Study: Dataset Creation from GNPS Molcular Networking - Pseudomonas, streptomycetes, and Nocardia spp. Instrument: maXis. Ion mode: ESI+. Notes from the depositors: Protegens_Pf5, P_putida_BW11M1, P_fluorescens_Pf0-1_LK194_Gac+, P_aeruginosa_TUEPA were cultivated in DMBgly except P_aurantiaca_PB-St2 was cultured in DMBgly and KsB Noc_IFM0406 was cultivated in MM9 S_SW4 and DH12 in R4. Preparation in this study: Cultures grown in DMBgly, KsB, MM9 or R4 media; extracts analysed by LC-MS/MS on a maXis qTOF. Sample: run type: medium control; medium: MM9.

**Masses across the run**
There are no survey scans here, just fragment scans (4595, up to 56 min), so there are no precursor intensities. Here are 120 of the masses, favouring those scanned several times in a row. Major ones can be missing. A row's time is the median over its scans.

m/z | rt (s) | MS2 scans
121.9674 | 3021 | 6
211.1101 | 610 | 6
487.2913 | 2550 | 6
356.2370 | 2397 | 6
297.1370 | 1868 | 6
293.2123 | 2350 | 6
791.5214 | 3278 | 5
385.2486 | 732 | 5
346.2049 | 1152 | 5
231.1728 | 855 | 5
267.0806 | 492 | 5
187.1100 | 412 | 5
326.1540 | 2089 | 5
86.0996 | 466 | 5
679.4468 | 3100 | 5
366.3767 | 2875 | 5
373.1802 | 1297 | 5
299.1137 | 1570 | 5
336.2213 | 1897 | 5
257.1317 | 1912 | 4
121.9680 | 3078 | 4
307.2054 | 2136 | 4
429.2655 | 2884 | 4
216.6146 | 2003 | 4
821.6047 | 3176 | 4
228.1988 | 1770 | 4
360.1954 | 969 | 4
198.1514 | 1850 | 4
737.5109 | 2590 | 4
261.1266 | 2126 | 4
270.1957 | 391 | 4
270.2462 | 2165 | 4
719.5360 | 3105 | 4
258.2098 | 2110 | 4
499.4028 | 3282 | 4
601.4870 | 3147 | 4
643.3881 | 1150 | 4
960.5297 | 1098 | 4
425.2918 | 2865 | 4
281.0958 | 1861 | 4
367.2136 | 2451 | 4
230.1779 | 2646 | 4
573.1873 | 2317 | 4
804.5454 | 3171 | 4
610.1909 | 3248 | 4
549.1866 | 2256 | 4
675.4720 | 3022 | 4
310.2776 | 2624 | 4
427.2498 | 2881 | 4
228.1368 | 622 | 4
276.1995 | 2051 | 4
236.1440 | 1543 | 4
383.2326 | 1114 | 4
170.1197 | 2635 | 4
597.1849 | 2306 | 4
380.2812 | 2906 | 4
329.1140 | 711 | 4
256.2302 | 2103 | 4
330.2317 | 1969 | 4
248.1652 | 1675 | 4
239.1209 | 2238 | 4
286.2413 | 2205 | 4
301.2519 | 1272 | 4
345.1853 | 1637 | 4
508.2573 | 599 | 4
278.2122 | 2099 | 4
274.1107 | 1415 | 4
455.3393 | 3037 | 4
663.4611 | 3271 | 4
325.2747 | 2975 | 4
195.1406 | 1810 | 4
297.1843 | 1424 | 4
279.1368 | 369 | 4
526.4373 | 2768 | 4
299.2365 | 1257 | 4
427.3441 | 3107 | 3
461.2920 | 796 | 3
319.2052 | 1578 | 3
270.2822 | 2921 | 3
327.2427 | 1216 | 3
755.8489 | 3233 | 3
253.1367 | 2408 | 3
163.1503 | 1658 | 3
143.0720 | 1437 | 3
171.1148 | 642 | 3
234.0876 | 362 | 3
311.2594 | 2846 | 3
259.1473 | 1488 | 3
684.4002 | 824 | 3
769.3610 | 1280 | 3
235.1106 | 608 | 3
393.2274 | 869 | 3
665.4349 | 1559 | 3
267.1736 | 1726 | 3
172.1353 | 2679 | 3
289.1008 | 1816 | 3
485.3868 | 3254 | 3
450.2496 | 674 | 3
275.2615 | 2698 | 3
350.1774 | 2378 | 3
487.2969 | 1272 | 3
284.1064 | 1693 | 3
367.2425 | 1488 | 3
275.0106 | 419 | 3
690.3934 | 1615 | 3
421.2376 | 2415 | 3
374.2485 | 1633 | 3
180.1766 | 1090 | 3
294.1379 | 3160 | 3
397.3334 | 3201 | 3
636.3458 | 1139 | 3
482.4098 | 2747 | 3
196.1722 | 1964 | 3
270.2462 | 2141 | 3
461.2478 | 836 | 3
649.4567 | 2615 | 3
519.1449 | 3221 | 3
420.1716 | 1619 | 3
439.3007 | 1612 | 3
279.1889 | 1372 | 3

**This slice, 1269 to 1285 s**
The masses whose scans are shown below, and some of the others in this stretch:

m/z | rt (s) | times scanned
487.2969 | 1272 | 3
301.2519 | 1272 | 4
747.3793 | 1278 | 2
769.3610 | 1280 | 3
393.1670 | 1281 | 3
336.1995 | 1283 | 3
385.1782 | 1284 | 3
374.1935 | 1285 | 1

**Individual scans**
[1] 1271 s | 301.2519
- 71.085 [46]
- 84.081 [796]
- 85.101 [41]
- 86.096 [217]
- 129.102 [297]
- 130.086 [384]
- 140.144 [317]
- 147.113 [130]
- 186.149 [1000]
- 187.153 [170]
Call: Tentatively Lys-C10:0, CCCCCCCCCC(=O)NC(CCCCN)C(=O)O or a related isomer (C16H32N2O3, [M+H]+). The call may need more than this one scan. Estimated probability 0.51.
Peak formulas, by exact mass:
71.085 C5H11+
84.081 C5H10N+
85.101 C6H13+
86.096 C5H12N+
129.102 C6H13N2O+
130.086 C6H12NO2+
140.144 C9H18N+
147.113 C6H15N2O2+
186.149 C10H20NO2+
Possible structures for C16H32N2O3 [M+H]+ (probability):
Lys-C10:0, CCCCCCCCCC(=O)NC(CCCCN)C(=O)O, p=0.40
not listed, p=0.60

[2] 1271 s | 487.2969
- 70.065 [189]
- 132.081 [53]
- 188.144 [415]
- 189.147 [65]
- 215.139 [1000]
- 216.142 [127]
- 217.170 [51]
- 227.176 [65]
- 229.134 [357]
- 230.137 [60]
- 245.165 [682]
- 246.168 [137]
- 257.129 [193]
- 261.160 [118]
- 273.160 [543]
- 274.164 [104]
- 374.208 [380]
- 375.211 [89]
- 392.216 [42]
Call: Likely formula C26H38N4O5 ([M+H]+, ion C26H39N4O5+). A better scan would help confirm this. Estimated probability 0.71.
Peak formulas, by exact mass:
70.065 C4H8N+
132.081 C9H10N+
188.144 C13H18N+
215.139 C10H19N2O3+
217.170 C14H21N2+
227.176 C12H23N2O2+
229.134 C14H17N2O+
245.165 C15H21N2O+
257.129 C15H17N2O2+
261.160 C15H21N2O2+
273.160 C16H21N2O2+
374.208 C20H28N3O4+

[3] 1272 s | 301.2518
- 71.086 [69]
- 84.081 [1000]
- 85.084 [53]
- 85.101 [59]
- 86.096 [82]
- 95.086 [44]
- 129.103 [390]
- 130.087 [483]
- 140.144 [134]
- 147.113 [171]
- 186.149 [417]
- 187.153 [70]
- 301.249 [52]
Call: [M+H]+ of C16H32N2O3; best candidate, uncertain: Lys-C10:0, CCCCCCCCCC(=O)NC(CCCCN)C(=O)O. Estimated probability 0.63.
Peak formulas, by exact mass:
71.086 C5H11+
84.081 C5H10N+
85.101 C6H13+
86.096 C5H12N+
95.086 C7H11+
129.103 C6H13N2O+
130.087 C6H12NO2+
140.144 C9H18N+
147.113 C6H15N2O2+
186.149 C10H20NO2+
301.249 precursor
Possible structures for C16H32N2O3 [M+H]+ (probability):
Lys-C10:0, CCCCCCCCCC(=O)NC(CCCCN)C(=O)O, p=0.63
not listed, p=0.37

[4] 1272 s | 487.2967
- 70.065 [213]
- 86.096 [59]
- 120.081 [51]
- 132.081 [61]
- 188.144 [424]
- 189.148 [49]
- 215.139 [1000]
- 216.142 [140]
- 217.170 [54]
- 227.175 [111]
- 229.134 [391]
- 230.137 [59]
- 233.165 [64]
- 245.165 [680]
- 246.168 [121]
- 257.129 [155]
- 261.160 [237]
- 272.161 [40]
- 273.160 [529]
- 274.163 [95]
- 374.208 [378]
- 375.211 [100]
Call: Likely formula C26H38N4O5 ([M+H]+, ion C26H39N4O5+). A better scan would help confirm this. Estimated probability 0.71.
Peak formulas, by exact mass:
70.065 C4H8N+
86.096 C5H12N+
120.081 C8H10N+
132.081 C9H10N+
188.144 C13H18N+
215.139 C10H19N2O3+
217.170 C14H21N2+
227.175 C12H23N2O2+
229.134 C14H17N2O+
233.165 C14H21N2O+
245.165 C15H21N2O+
257.129 C15H17N2O2+
261.160 C15H21N2O2+
272.161 C12H22N3O4+
273.160 C16H21N2O2+
374.208 C20H28N3O4+

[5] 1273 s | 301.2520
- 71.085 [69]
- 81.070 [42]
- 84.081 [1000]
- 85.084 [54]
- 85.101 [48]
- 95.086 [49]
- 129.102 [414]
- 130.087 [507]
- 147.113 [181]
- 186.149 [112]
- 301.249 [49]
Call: [M+H]+ of C16H32N2O3; best candidate, uncertain: Lys-C10:0, CCCCCCCCCC(=O)NC(CCCCN)C(=O)O. Estimated probability 0.65. Likely class: Carboxylic acids and derivatives.
Peak formulas, by exact mass:
71.085 C5H11+
81.070 C6H9+
84.081 C5H10N+
85.101 C6H13+
95.086 C7H11+
129.102 C6H13N2O+
130.087 C6H12NO2+
147.113 C6H15N2O2+
186.149 C10H20NO2+
301.249 precursor
Possible structures for C16H32N2O3 [M+H]+ (probability):
Lys-C10:0, CCCCCCCCCC(=O)NC(CCCCN)C(=O)O, p=0.65
not listed, p=0.35

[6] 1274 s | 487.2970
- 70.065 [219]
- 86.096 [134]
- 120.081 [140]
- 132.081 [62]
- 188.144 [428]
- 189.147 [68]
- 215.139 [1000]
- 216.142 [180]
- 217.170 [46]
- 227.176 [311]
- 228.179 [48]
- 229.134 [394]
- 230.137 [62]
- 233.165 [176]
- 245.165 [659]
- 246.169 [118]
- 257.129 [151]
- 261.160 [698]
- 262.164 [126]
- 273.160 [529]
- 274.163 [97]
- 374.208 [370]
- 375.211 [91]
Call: Likely formula C26H38N4O5 ([M+H]+, ion C26H39N4O5+). A better scan would help confirm this. Estimated probability 0.73.
Peak formulas, by exact mass:
70.065 C4H8N+
86.096 C5H12N+
120.081 C8H10N+
132.081 C9H10N+
188.144 C13H18N+
215.139 C10H19N2O3+
217.170 C14H21N2+
227.176 C12H23N2O2+
229.134 C14H17N2O+
233.165 C14H21N2O+
245.165 C15H21N2O+
257.129 C15H17N2O2+
261.160 C15H21N2O2+
273.160 C16H21N2O2+
374.208 C20H28N3O4+

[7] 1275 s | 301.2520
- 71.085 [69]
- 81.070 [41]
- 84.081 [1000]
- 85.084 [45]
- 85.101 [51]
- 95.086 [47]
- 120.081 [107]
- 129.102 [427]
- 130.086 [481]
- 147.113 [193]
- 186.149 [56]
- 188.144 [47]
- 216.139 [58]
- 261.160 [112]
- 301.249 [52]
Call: [M+H]+ of C16H32N2O3; best candidate, uncertain: Lys-C10:0, CCCCCCCCCC(=O)NC(CCCCN)C(=O)O. Estimated probability 0.64.
Peak formulas, by exact mass:
71.085 C5H11+
81.070 C6H9+
84.081 C5H10N+
85.101 C6H13+
95.086 C7H11+
120.081 C8H10N+
129.102 C6H13N2O+
130.086 C6H12NO2+
147.113 C6H15N2O2+
186.149 C10H20NO2+
188.144 C13H18N+
301.249 precursor
Possible structures for C16H32N2O3 [M+H]+ (probability):
Lys-C10:0, CCCCCCCCCC(=O)NC(CCCCN)C(=O)O, p=0.64
not listed, p=0.36

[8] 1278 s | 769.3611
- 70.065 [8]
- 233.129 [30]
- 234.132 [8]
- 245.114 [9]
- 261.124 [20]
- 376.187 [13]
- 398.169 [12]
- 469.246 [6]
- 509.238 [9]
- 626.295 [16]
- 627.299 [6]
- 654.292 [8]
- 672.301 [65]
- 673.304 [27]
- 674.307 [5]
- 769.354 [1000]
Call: Likely formula C39H50N6O9 ([M+Na]+, ion C39H50N6NaO9+). Estimated probability 0.80.
Peak formulas, by exact mass:
70.065 C4H8N+
233.129 C13H17N2O2+
245.114 C10H17N2O5+
261.124 C14H17N2O3+
376.187 C19H26N3O5+
398.169 C19H25N3NaO5+
626.295 C33H41N5NaO6+
769.354 precursor

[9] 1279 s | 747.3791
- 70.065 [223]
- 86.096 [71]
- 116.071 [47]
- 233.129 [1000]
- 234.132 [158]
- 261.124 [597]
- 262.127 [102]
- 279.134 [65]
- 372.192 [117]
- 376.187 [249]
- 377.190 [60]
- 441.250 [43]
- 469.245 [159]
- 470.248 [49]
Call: Elutes with scan 8, and together they fit one molecule, C39H50N6O9, as [M+Na]+ there and [M+H]+ here. The ion is then C39H51N6O9+.
Peak formulas, by exact mass:
70.065 C4H8N+
86.096 C5H12N+
116.071 C5H10NO2+
233.129 C13H17N2O2+
261.124 C14H17N2O3+
372.192 C20H26N3O4+
376.187 C19H26N3O5+

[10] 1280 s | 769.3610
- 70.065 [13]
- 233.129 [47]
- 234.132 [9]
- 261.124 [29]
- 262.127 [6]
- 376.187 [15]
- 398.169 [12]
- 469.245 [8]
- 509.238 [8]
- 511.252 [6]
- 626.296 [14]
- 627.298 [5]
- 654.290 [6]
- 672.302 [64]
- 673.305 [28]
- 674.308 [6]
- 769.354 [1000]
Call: Likely formula C39H50N6O9 ([M+Na]+, ion C39H50N6NaO9+). Estimated probability 0.80.
Peak formulas, by exact mass:
70.065 C4H8N+
233.129 C13H17N2O2+
261.124 C14H17N2O3+
376.187 C19H26N3O5+
654.290 C34H41N5NaO7+
769.354 precursor

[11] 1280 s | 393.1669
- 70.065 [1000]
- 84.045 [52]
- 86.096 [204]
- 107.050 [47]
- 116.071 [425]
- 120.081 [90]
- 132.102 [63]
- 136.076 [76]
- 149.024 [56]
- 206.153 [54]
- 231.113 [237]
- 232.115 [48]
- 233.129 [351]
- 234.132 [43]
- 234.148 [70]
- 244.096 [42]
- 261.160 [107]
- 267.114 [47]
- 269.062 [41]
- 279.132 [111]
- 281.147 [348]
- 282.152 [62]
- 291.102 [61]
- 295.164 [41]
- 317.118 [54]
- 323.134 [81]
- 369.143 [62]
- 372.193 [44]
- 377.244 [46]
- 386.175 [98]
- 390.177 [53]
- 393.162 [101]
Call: Small ions: 136.076 C8H10NO+, 132.102 C6H14NO2+, 120.081 C8H10N+, 116.071 C5H10NO2+, 86.096 C5H12N+, 84.045 C4H6NO+, 70.065 C4H8N+. Commonly read as 86.096 (leucine or isoleucine immonium), 70.065 (proline immonium), though other structures fit.

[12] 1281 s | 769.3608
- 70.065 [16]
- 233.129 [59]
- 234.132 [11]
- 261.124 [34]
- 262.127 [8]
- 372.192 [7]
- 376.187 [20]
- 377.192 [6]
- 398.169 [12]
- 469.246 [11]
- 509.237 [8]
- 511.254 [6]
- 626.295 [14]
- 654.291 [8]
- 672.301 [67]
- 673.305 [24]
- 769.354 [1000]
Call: Likely formula C39H50N6O9 ([M+Na]+, ion C39H50N6NaO9+). Estimated probability 0.81.
Peak formulas, by exact mass:
70.065 C4H8N+
233.129 C13H17N2O2+
261.124 C14H17N2O3+
376.187 C19H26N3O5+
398.169 C19H25N3NaO5+
626.295 C33H41N5NaO6+
769.354 precursor

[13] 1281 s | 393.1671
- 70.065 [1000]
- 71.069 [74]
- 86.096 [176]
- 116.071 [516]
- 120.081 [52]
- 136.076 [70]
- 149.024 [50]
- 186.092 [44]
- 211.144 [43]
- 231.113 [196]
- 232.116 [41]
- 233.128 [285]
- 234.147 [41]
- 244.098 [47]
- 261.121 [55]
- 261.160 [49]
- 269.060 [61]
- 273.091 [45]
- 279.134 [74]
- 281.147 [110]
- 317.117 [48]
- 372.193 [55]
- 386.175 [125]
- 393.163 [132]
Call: Small ions: 136.076 C8H10NO+, 120.081 C8H10N+, 116.071 C5H10NO2+, 86.096 C5H12N+, 70.065 C4H8N+. Commonly read as 86.096 (leucine or isoleucine immonium), 70.065 (proline immonium), though other structures fit.

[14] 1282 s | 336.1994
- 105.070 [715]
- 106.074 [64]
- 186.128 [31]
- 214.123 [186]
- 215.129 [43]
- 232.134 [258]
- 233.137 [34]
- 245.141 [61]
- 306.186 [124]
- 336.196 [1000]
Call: The ion is C22H26NO2+. Estimated probability 0.97.
Peak formulas, by exact mass:
105.070 C8H9+
186.128 C13H16N+
214.123 C14H16NO+
232.134 C14H18NO2+
306.186 C21H24NO+ loss of CH2O
336.196 precursor

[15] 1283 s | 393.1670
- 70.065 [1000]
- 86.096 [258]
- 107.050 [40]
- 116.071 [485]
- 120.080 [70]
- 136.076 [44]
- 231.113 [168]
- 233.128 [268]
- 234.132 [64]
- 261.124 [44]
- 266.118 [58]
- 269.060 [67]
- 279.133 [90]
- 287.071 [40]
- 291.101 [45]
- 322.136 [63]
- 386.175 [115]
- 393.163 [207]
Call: Small ions: 120.080 C8H10N+, 116.071 C5H10NO2+, 86.096 C5H12N+, 70.065 C4H8N+. Commonly read as 86.096 (leucine or isoleucine immonium), 70.065 (proline immonium), though other structures fit.

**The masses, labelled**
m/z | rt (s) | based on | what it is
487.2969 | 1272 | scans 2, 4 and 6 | probably C26H38N4O5 [M+H]+
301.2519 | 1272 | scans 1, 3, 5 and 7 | tentatively Lys-C10:0 or an isomer, C16H32N2O3 [M+H]+
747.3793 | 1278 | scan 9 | probably C39H50N6O9 [M+H]+
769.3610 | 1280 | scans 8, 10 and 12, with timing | probably [M+Na]+ of the molecule that gives 747.3793 (C39H50N6O9)
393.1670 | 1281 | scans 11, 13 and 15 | unlabelled
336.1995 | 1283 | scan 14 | C22H26NO2+
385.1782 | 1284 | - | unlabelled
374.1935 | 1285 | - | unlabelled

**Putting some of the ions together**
- At 1278 s, 2 masses probably come from one molecule, C39H50N6O9: 747.3793 [M+H]+ and 769.3610 [M+Na]+.